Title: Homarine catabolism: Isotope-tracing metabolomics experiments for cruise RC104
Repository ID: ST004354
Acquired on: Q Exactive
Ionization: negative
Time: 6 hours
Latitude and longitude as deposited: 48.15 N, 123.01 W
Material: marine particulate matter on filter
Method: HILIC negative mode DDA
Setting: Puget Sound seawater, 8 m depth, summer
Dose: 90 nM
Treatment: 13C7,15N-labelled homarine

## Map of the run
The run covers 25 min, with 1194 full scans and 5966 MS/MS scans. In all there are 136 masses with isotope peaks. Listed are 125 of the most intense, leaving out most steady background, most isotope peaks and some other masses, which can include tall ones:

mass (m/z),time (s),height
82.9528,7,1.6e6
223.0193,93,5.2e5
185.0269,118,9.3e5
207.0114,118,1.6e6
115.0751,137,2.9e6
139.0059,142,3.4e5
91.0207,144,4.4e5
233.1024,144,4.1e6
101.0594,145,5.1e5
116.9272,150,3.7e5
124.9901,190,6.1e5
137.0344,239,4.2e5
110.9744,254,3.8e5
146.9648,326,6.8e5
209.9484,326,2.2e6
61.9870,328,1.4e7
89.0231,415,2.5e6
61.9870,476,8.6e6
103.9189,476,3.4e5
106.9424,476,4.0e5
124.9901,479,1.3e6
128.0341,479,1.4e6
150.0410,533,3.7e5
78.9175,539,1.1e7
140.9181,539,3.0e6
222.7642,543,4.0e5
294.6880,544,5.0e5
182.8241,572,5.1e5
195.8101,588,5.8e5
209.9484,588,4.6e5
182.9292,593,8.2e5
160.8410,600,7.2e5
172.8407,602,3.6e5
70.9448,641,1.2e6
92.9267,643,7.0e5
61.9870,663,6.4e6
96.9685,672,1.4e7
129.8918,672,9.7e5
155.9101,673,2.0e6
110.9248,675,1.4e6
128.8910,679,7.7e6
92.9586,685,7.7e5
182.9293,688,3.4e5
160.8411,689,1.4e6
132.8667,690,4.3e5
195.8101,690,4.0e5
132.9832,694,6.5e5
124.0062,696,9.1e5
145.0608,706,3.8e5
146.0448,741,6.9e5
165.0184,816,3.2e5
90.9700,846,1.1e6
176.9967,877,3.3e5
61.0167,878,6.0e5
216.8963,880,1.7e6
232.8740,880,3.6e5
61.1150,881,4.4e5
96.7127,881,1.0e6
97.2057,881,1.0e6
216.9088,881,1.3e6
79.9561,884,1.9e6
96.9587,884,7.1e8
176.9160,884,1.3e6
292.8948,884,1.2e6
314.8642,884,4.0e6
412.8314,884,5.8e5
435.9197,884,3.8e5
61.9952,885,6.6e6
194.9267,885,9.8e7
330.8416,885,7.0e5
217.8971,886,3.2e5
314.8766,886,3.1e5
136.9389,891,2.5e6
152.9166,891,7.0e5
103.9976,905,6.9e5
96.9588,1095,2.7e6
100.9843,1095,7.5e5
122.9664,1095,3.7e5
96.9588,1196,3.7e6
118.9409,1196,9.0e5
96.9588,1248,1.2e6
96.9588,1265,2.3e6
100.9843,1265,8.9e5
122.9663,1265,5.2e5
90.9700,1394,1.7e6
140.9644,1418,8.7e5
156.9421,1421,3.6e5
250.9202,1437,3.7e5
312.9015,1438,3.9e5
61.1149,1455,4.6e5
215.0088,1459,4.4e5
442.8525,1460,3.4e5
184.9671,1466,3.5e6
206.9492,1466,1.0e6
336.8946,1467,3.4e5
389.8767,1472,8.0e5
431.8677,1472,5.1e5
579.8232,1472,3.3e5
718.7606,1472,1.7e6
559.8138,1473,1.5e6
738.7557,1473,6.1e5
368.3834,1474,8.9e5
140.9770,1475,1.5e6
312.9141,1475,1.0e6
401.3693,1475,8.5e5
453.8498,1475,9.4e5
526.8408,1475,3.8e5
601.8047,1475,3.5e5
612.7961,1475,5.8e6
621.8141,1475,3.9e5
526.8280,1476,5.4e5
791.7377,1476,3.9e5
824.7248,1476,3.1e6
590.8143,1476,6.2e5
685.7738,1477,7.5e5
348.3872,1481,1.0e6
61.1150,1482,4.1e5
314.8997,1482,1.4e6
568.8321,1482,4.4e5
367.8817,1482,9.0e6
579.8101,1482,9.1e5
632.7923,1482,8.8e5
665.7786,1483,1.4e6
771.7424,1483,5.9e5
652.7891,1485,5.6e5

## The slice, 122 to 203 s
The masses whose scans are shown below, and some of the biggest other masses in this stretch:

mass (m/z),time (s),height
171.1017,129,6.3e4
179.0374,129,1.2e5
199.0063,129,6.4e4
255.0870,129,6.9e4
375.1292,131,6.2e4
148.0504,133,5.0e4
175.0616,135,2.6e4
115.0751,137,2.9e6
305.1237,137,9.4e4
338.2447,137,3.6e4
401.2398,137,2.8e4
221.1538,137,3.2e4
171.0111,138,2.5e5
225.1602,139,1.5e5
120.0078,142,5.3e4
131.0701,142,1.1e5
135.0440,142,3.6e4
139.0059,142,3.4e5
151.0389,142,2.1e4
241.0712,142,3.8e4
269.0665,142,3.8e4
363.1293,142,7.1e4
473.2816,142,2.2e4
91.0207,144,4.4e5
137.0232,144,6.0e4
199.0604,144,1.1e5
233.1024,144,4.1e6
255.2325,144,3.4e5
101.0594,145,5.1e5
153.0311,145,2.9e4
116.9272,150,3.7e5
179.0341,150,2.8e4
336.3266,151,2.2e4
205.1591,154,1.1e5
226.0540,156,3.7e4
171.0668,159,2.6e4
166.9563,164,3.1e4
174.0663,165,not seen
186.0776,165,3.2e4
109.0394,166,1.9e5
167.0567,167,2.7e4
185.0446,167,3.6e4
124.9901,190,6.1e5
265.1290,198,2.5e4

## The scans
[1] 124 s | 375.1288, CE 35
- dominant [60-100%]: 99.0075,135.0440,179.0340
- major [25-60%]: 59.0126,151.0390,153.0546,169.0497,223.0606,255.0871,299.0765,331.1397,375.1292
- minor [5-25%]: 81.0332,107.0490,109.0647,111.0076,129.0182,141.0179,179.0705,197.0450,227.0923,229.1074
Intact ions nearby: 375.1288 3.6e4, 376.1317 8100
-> The ion is C16H23O10-.

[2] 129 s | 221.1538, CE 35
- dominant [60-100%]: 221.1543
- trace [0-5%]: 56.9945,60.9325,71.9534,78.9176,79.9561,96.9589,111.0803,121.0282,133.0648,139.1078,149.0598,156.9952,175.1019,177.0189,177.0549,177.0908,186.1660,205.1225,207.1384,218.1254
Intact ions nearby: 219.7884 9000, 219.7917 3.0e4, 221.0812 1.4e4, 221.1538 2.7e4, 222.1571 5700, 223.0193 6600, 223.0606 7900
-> Ion formula probably C14H21O2-. This scan alone may not settle the call.

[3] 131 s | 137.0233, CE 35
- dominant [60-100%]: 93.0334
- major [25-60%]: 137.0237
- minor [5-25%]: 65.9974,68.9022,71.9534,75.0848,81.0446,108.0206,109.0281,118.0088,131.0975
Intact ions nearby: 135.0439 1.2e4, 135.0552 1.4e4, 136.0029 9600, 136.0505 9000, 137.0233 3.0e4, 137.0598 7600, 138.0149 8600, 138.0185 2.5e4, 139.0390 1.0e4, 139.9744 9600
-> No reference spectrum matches. Formula: undetermined. Neutral losses: CO2 to 93.0334. Fragments with one fitting formula: 108.0206 C4H2N3O-.

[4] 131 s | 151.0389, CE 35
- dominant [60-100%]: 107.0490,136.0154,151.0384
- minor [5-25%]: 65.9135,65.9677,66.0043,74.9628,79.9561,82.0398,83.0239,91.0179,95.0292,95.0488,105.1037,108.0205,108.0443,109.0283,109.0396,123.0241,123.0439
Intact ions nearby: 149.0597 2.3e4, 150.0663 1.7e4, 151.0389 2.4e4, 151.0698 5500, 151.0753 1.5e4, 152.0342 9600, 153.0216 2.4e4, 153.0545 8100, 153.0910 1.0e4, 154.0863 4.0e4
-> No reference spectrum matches. Formula: undetermined. Neutral losses: CO to 123.0439, C2H2O to 109.0283, CO2 to 107.0490. Fragments with one fitting formula: 108.0205 C4H2N3O-.

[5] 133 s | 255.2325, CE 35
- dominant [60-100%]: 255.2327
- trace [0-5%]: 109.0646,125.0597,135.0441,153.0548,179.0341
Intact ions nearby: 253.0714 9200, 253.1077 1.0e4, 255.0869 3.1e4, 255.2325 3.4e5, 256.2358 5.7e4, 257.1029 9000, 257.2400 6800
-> Likely formula C16H32O2 ([M-H]-, ion C16H31O2-).

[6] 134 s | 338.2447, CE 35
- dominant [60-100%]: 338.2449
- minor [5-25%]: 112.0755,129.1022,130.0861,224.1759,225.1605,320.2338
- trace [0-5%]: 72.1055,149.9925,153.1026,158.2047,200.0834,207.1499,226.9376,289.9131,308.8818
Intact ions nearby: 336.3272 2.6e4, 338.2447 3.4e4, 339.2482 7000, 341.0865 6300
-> Likely formula C18H33N3O3 ([M-H]-, ion C18H32N3O3-).

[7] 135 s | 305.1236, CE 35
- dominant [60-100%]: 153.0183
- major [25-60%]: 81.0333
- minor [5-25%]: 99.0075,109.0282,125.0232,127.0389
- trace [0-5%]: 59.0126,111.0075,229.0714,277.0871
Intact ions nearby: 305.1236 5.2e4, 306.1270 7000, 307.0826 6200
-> Likely formula C13H22O8 ([M-H]-, ion C13H21O8-).

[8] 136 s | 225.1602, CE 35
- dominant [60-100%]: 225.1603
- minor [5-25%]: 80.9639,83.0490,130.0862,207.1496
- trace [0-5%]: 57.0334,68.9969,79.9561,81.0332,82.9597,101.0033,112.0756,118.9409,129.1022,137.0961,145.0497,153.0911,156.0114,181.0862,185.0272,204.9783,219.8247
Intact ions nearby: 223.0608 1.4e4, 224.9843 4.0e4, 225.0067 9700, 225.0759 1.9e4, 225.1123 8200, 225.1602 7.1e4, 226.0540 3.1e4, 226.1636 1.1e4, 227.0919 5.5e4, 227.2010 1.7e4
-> The ion is C12H21N2O2-. This scan alone may not settle the call. The spectrum may be mixed.

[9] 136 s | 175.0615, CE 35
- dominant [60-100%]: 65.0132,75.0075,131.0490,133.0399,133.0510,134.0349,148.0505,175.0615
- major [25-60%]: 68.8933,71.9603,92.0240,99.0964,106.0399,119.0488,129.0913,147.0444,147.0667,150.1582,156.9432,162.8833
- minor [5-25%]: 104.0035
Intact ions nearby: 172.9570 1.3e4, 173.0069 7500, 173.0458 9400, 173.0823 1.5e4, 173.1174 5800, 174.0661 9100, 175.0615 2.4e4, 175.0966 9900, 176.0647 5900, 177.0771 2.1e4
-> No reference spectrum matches. Formula: undetermined. Neutral losses: HCN to 148.0505, CO to 147.0667, C2H2O to 133.0510. Fragments with one fitting formula: 147.0667 C6H11O4-, 133.0510 C5H9O4-.

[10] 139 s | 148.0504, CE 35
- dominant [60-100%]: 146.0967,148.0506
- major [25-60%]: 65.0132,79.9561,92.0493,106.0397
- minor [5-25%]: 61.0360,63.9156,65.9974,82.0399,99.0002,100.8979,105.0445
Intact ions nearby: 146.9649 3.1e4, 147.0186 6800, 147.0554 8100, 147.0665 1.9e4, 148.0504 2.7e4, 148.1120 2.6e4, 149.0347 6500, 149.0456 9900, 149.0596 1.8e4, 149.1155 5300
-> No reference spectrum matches. Formula: undetermined. Neutral losses: C2H2O to 106.0397, HNCO to 105.0445.

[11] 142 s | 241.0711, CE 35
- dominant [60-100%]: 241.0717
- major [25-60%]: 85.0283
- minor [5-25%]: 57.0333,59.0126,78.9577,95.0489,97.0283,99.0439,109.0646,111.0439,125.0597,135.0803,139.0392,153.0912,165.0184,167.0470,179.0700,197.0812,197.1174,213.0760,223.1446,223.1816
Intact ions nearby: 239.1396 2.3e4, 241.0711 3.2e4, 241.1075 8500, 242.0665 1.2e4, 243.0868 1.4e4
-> Ion formula probably C11H13O6-.

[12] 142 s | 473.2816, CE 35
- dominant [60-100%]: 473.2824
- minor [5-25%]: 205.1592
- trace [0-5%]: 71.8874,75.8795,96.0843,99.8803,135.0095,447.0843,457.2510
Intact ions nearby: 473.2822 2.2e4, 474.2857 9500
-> Ion formula probably C28H42O4P-. This scan alone may not settle the call.

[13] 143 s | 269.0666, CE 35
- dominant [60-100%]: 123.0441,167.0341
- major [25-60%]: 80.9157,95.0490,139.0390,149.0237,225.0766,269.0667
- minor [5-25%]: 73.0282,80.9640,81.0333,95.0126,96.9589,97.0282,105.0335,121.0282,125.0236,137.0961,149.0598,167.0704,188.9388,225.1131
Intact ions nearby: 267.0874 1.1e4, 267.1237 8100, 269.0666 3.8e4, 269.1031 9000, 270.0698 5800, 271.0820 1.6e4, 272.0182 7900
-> Ion formula probably C12H13O7-.

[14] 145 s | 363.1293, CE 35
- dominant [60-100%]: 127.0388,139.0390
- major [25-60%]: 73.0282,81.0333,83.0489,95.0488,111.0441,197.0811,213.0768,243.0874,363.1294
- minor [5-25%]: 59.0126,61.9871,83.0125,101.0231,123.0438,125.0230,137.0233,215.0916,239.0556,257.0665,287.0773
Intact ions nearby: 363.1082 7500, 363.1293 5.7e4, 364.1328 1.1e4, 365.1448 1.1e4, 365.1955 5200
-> The ion is C15H23O10-.

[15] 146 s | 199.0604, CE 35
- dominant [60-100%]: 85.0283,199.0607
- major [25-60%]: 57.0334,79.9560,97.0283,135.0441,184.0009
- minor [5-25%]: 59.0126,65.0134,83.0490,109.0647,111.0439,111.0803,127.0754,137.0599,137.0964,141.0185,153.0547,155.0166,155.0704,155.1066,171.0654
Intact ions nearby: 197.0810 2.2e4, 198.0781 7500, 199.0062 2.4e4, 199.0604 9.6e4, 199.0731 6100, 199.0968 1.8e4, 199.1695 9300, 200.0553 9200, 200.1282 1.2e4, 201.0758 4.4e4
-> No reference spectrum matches. Formula: undetermined. Neutral losses: CO2 to 155.0704, CH2O2 to 153.0547, CH2O2 + H2O to 135.0441.

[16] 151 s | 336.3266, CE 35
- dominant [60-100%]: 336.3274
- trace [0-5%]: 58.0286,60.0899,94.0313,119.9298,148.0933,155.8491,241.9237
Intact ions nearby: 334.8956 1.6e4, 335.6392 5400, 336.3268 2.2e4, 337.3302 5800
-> Ion formula probably C22H42NO-. This scan alone may not settle the call.

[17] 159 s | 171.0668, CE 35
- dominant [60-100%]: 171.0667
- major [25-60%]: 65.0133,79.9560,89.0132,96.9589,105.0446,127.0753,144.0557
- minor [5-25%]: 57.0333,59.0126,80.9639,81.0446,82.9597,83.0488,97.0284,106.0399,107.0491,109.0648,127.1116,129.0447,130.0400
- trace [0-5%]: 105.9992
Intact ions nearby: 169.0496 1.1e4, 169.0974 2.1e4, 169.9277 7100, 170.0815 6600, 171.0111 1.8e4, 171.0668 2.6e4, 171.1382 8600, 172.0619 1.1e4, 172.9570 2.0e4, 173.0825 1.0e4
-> The ion is C9H7N4-. Possibly formed in the source. The spectrum may be mixed.

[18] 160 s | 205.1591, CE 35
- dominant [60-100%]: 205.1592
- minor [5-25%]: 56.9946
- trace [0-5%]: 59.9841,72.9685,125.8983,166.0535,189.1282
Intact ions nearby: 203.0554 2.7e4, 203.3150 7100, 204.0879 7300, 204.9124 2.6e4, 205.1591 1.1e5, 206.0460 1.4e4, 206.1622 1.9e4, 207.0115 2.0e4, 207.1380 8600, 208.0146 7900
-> Ion formula probably C14H21O-. Possibly formed in the source.

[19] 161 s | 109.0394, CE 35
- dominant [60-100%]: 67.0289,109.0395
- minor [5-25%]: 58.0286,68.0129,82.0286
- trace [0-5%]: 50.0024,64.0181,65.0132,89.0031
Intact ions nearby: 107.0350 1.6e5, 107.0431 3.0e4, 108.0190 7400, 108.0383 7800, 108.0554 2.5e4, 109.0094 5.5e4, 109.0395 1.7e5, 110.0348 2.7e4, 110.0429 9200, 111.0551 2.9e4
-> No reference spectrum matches. Formula: undetermined. Neutral losses: HCN to 82.0286, C2H2O to 67.0289.

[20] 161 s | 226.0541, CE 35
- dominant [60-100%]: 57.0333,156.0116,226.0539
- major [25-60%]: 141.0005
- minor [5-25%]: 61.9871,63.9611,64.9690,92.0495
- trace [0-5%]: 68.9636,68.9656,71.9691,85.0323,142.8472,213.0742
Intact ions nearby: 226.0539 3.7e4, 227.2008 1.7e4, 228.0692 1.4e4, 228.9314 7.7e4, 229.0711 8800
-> Ion formula probably C10H12NO3S-. This spectrum alone may not be enough to confirm it.

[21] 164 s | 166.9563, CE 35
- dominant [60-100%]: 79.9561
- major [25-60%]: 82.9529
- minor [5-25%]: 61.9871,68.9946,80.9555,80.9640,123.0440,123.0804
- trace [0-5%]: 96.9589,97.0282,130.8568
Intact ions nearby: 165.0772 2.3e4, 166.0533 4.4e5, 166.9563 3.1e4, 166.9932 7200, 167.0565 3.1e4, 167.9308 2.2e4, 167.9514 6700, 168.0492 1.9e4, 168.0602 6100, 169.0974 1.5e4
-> Reads as inorganic or metal-containing ion. The spectrum may be mixed.

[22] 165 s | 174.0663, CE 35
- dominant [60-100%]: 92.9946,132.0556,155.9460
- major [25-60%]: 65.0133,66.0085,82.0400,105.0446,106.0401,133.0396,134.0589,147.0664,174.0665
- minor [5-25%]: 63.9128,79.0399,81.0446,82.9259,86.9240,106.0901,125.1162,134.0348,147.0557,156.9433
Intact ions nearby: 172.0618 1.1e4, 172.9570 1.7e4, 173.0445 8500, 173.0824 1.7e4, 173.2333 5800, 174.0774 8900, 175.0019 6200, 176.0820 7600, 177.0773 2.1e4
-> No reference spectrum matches. Formula: undetermined. Neutral losses: HCN to 147.0557, C2H2O to 132.0556. Fragments with one fitting formula: 79.0399 C2H7O3-.

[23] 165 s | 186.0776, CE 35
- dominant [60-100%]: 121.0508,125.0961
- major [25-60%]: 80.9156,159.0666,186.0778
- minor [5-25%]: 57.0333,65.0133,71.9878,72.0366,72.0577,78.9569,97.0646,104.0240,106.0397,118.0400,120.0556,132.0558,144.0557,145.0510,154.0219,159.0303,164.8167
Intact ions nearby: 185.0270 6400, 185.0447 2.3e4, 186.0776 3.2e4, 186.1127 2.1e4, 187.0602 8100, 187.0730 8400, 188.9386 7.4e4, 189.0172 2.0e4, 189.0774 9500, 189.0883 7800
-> The ion is C9H8N5-. This scan alone may not settle the call.

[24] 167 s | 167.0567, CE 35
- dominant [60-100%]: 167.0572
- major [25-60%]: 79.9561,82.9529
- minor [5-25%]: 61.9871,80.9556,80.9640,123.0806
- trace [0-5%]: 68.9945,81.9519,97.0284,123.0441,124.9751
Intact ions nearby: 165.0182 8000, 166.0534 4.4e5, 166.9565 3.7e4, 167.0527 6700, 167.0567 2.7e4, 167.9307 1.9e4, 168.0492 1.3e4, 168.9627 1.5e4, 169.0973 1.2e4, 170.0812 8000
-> Reads as inorganic or metal-containing ion. The spectrum may be mixed.

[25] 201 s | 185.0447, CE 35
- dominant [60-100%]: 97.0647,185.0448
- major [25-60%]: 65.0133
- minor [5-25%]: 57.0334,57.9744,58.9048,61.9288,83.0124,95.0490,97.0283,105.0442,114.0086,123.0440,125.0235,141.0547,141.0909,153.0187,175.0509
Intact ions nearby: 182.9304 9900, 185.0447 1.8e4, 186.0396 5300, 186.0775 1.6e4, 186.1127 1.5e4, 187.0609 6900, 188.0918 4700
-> Ion formula probably C8H9O5-. This scan alone may not settle the call.

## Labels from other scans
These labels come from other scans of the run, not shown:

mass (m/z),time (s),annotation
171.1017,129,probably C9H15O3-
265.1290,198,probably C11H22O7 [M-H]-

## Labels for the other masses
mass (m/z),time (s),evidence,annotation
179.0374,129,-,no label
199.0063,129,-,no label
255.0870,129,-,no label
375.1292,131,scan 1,probably C16H23O10-
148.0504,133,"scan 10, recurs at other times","no label (perhaps background, or a peak's tail)"
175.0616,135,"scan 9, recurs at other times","no label (perhaps background, or a peak's tail)"
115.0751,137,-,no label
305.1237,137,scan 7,probably C13H22O8 [M-H]-
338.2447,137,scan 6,probably C18H33N3O3 [M-H]-
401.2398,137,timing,probably [M+NO3]- of the molecule that gives 338.2447 (C18H33N3O3)
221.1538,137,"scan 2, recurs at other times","tentatively C14H21O2- (perhaps background, or a peak's tail)"
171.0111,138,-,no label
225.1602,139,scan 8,probably C12H21N2O2- (the spectrum may be mixed)
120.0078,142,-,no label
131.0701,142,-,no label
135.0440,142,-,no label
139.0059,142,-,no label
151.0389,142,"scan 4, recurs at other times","no label (perhaps background, or a peak's tail)"
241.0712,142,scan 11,tentatively C11H13O6-
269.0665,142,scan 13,tentatively C12H13O7-
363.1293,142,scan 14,probably C15H23O10-
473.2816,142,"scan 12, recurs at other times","tentatively C28H42O4P- (perhaps background, or a peak's tail)"
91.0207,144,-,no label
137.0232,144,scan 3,no label
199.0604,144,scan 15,no label
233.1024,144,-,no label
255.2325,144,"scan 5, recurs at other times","probably C16H32O2 [M-H]- (perhaps background, or a peak's tail)"
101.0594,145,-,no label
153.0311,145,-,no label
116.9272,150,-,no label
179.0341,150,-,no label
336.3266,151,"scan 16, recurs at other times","tentatively C22H42NO- (perhaps background, or a peak's tail)"
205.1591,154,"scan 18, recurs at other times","tentatively C14H21O- (perhaps background, or a peak's tail)"
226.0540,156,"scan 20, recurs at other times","tentatively C10H12NO3S- (perhaps background, or a peak's tail)"
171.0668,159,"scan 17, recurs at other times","probably C9H7N4- (the spectrum may be mixed) (perhaps background, or a peak's tail)"
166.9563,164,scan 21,probably an inorganic or metal-containing ion
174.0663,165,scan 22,no label
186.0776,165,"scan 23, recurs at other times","probably C9H8N5- (perhaps background, or a peak's tail)"
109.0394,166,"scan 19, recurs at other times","no label (perhaps background, or a peak's tail)"
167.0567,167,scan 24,probably an inorganic or metal-containing ion
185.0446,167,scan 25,tentatively C8H9O5-
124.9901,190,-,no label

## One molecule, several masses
- At 137 s, 2 masses probably come from one molecule, C18H33N3O3: 338.2447 [M-H]- and 401.2398 [M+NO3]-.